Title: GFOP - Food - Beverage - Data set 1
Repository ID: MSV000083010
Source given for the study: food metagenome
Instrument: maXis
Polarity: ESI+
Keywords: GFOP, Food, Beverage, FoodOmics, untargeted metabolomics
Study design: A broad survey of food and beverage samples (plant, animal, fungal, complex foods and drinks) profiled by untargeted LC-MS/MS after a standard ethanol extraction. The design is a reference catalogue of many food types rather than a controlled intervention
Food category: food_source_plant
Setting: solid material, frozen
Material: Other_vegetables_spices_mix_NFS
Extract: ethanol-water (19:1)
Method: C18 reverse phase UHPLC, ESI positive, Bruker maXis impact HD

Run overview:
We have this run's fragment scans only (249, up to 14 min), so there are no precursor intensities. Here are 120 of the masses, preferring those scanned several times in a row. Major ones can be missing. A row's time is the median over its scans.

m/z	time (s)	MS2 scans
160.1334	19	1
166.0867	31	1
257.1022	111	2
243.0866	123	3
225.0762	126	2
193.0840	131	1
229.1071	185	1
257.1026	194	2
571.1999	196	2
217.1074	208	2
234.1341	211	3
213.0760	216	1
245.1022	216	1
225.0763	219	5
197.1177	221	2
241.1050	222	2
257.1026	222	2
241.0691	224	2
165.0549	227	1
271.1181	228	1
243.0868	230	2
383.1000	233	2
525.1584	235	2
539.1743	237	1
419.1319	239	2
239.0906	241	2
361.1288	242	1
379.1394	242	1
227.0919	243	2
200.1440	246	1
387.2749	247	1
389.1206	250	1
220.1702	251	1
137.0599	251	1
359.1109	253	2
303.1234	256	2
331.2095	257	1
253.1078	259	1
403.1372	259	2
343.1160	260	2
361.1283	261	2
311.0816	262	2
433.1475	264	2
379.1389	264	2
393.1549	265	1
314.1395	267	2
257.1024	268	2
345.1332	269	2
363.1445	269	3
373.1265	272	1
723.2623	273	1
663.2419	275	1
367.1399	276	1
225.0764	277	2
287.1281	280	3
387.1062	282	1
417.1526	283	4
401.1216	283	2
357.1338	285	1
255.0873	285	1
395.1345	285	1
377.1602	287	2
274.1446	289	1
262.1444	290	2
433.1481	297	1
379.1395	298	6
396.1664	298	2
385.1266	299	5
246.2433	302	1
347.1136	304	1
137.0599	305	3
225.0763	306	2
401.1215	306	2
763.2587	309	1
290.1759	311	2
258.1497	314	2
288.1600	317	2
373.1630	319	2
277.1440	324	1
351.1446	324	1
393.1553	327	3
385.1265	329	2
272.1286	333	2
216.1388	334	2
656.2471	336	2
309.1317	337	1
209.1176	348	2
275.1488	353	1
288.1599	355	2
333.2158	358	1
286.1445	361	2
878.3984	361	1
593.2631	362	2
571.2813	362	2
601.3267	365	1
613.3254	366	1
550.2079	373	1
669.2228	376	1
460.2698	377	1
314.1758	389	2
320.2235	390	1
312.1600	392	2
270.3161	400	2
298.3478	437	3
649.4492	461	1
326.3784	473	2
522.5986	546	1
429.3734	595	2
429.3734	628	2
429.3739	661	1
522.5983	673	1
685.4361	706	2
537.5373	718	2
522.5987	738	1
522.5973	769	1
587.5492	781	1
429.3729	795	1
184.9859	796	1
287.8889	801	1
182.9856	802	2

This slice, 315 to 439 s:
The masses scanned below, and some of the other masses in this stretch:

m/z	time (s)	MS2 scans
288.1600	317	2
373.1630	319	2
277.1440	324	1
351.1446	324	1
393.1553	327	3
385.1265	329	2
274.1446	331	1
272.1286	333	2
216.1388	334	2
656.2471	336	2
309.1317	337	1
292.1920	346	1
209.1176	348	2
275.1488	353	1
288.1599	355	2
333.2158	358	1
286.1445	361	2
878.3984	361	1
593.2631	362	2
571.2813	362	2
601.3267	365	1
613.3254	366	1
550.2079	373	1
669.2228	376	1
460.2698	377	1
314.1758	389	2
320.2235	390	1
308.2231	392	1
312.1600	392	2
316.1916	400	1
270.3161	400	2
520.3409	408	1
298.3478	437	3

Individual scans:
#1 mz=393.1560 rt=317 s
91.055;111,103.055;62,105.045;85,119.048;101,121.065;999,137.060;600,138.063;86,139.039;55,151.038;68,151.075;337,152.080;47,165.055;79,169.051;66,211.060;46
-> Ion formula probably C20H25O8+. A better scan would help confirm this.
Peak assignments:
- 103.055 = C8H7+
- 121.065 = C8H9O+
- 139.039 = C7H7O3+
- 151.038 = C8H7O3+
- 151.075 = C9H11O2+
- 165.055 = C9H9O3+
- 211.060 = C10H11O5+

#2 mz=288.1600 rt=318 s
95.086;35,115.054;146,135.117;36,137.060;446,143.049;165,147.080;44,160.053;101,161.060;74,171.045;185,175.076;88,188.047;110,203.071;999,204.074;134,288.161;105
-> Ion formula C17H22NO3+; adduct and structure open. Class: Phenols.
Peak assignments:
- 115.054 = C9H7+
- 143.049 = C10H7O+
- 147.080 = C10H11O+
- 160.053 = C10H8O2+•
- 161.060 = C10H9O2+
- 171.045 = C11H7O2+
- 175.076 = C11H11O2+
- 188.047 = C11H8O3+•
- 203.071 = C12H11O3+ loss of C5H11N
- 288.161 = precursor

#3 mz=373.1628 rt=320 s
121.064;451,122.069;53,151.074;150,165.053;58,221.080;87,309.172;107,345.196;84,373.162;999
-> Ion formula probably C19H26NaO6+. This ion alone may not settle the call.

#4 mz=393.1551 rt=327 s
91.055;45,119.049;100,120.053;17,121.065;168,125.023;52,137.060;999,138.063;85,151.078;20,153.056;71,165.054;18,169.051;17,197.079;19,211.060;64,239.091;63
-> Ion C20H25O8+, likely [M+H]+ of C20H24O8; structure open.
Peak assignments:
- 91.055 = C7H7+
- 119.049 = C8H7O+
- 121.065 = C8H9O+
- 125.023 = C6H5O3+
- 153.056 = C8H9O3+
- 211.060 = C10H11O5+
- 239.091 = C12H15O5+

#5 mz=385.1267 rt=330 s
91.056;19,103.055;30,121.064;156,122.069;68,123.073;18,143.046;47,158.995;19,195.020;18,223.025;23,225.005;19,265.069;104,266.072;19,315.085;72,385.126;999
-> Ion formula probably C19H22NaO7+.
Peak assignments:
- 103.055 = C8H7+
- 121.064 = C8H9O+
- 265.069 = C11H14NaO6+
- 315.085 = C15H16NaO6+ loss of C4H6O
- 385.126 = precursor
Possible structures for C19H22O7 [M+Na]+ (probability):
- COC(=O)C1=COC(C)C(C=O)C1CC(=O)OCCc1ccc(O)cc1, p=10%
- Ligstroside-aglycone, CC=C1C(O)OC=C(C(=O)OC)C1CC(=O)OCCc1ccc(O)cc1, p=5%
- COC(=O)CC1C(C(=O)OCCc2ccc(O)cc2)=COC(C)C1C=O, p=4%
- none of these, p=81%

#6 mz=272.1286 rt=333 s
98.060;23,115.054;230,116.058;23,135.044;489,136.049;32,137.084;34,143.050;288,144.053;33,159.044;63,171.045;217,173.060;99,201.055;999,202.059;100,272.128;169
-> Putatively Piperyline (C16H17NO3, [M+H]+): C(=CC=Cc1ccc2c(c1)OCO2)C(=O)N1CCCC1. (Benzodioxoles).
Peak assignments:
- 98.060 = C5H8NO+ (*C(=O)N1CCCC1)
- 115.054 = C9H7+
- 135.044 = C8H7O2+
- 143.050 = C10H7O+
- 159.044 = C10H7O2+
- 171.045 = C11H7O2+
- 173.060 = C11H9O2+ (*C=CC=Cc1ccc2c(c1)OCO2)
- 201.055 = C12H9O3+ (*C(=O)C=CC=Cc1ccc2c(c1)OCO2)
- 272.128 = precursor

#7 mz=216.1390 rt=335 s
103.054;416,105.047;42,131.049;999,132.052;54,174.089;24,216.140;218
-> Ion formula C14H18NO+; adduct and structure open. Class: Cinnamic acids and derivatives.
Peak assignments:
- 103.054 = C8H7+
- 131.049 = C9H7O+ loss of C5H11N
- 216.140 = precursor

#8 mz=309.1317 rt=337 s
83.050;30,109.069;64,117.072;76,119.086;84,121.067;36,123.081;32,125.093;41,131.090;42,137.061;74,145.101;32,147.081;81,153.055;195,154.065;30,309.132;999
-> [M+Na]+ of C14H22O6; best candidate, uncertain: C=C(C)C(=O)OCCOCCOCCOC(=O)C(=C)C. This ion alone may not settle the call.
Peak assignments:
- 83.050 = C5H7O+
- 119.086 = C9H11+
- 123.081 = C8H11O+
- 125.093 = C6H14NaO+
- 145.101 = C11H13+
- 147.081 = C10H11O+
- 153.055 = C8H9O3+
- 309.132 = precursor

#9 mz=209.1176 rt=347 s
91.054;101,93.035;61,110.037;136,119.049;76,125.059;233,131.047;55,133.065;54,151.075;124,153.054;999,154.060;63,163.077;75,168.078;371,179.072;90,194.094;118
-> Ion C12H17O3+, likely [M+H]+ of C12H16O3; structure open. Class: Phenol ethers.
Peak assignments:
- 91.054 = C7H7+
- 110.037 = C6H6O2+•
- 119.049 = C8H7O+ loss of C4H10O2
- 125.059 = C7H9O2+ loss of C5H8O
- 133.065 = C9H9O+ loss of C3H8O2
- 151.075 = C9H11O2+ loss of C3H6O
- 153.054 = C8H9O3+ loss of C4H8
- 168.078 = C9H12O3+•
- 194.094 = C11H14O3+•
Possible structures for C12H16O3 [M+H]+ (probability):
- Elemicin, C=CCc1cc(OC)c(OC)c(OC)c1, p=55%
- gamma-Asarone, C=CCc1cc(OC)c(OC)cc1OC, p=20%
- none of these, p=25%

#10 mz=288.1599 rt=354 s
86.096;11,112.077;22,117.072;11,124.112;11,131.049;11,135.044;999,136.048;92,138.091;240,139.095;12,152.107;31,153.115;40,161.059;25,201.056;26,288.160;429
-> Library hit: Piperanine; C17H21NO3; [M+H]+; O=C(C=CCCc1ccc2c(c1)OCO2)N1CCCCC1. Compound class: Organoheterocyclic compounds > Benzodioxoles.
Peak assignments:
- 124.112 = C8H14N+
- 131.049 = C9H7O+
- 135.044 = C8H7O2+ methylenedioxybenzyl or methoxybenzoyl
- 138.091 = C8H12NO+ (*C=CC(=O)N1CCCCC1)
- 152.107 = C9H14NO+ (*CC=CC(=O)N1CCCCC1)
- 161.059 = C10H9O2+
- 288.160 = precursor

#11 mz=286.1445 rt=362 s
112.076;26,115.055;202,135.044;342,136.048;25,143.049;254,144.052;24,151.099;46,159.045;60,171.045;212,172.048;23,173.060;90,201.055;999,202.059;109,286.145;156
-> [M+H]+, C17H19NO3, c12cc(C=CC=CC(=O)N3CCCCC3)ccc1OCO2, Piperine [level 2]. Compound class: Alkaloids and derivatives.
Peak assignments:
- 112.076 = C6H10NO+ (*C(=O)N1CCCCC1)
- 115.055 = C9H7+
- 135.044 = C8H7O2+
- 143.049 = C10H7O+
- 159.045 = C10H7O2+
- 171.045 = C11H7O2+
- 173.060 = C11H9O2+ (*C=CC=Cc1ccc2c(c1)OCO2)
- 201.055 = C12H9O3+ (*C(=O)C=CC=Cc1ccc2c(c1)OCO2)
- 286.145 = precursor

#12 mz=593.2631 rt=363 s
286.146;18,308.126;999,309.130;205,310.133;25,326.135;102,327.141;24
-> Appears at about the same time as scan 11, and the two masses fit one molecule, C17H19NO3, as [M+H]+ there and [2M+Na]+ here. So this ion is probably C34H38N2NaO6+.
Peak assignments:
- 308.126 = C17H19NNaO3+

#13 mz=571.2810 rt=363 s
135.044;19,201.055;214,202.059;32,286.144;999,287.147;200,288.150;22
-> Comes out with scan 11, and the two masses fit one molecule, C17H19NO3, as [M+H]+ there and [2M+H]+ here. That would make the ion C34H39N2O6+.
Peak assignments:
- 201.055 = C12H9O3+
- 286.144 = C17H20NO3+

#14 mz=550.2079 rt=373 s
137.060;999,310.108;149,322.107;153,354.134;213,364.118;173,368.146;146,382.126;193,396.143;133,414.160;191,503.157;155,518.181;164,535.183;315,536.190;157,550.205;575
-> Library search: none. Formula: undetermined. Precursor loses CH4O to 518.181.

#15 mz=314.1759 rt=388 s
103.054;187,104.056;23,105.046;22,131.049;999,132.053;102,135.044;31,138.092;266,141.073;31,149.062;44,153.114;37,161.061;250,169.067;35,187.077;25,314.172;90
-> Ion formula C19H24NO3+; adduct and structure open. Class: Benzodioxoles.
Peak assignments:
- 103.054 = C8H7+
- 131.049 = C9H7O+
- 138.092 = C8H12NO+
- 161.061 = C10H9O2+
- 314.172 = precursor

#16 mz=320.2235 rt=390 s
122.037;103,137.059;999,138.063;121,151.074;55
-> Ion formula probably C19H30NO3+. May be an in-source fragment.
Peak assignments:
- 122.037 = C7H6O2+•

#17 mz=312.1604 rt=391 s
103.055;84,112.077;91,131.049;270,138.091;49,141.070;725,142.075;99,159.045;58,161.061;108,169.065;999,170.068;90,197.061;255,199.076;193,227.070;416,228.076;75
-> Ion formula C19H22NO3+; adduct and structure open. Class: Benzodioxoles.
Peak assignments:
- 103.055 = C8H7+
- 112.077 = C6H10NO+
- 131.049 = C9H7O+
- 138.091 = C8H12NO+
- 141.070 = C11H9+
- 159.045 = C10H7O2+
- 161.061 = C10H9O2+
- 169.065 = C12H9O+
- 197.061 = C13H9O2+
- 199.076 = C13H11O2+
- 227.070 = C14H11O3+ loss of C5H11N

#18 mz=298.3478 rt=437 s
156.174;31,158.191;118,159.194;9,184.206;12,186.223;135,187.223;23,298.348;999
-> Ion formula C20H44N+; adduct and structure open. Class: Organonitrogen compounds.
Peak assignments:
- 158.191 = C10H24N+
- 184.206 = C12H26N+
- 186.223 = C12H28N+
- 298.348 = precursor

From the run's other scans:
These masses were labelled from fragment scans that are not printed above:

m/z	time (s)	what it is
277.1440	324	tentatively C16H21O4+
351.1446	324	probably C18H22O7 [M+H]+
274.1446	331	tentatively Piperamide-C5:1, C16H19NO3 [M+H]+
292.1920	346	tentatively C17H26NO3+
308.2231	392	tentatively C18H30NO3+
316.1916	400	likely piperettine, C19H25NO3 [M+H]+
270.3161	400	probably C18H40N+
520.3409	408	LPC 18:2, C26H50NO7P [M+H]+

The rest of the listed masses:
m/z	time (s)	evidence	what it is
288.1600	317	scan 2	C17H22NO3+
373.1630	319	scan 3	tentatively C19H26NaO6+
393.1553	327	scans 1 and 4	probably C20H24O8 [M+H]+
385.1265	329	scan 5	tentatively C19H22NaO7+
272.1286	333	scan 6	putatively Piperyline, C16H17NO3 [M+H]+
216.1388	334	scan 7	C14H18NO+
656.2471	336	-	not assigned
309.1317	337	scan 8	tentatively C=C(C)C(=O)OCCOCCOCCOC(=O)C(=C)C, C14H22O6 [M+Na]+, usually a lab contaminant
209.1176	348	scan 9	probably C12H16O3 [M+H]+
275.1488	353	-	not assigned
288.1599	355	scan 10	putatively Piperanine, C17H21NO3 [M+H]+
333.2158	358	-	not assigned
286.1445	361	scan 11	putatively Piperine, C17H19NO3 [M+H]+
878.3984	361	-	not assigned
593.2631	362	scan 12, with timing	probably [2M+Na]+ of the molecule that gives 286.1445 (putatively Piperine)
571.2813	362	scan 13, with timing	probably [2M+H]+ of the molecule that gives 286.1445 (putatively Piperine)
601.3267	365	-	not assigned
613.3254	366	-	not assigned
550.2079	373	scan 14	not assigned
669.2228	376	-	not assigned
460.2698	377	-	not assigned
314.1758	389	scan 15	C19H24NO3+
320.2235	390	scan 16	tentatively C19H30NO3+
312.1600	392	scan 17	C19H22NO3+
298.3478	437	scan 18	C20H44N+

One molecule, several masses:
- At 361 s, 3 masses probably come from one molecule, putatively Piperine (C17H19NO3): 286.1445 [M+H]+, 571.2813 [2M+H]+ and 593.2631 [2M+Na]+.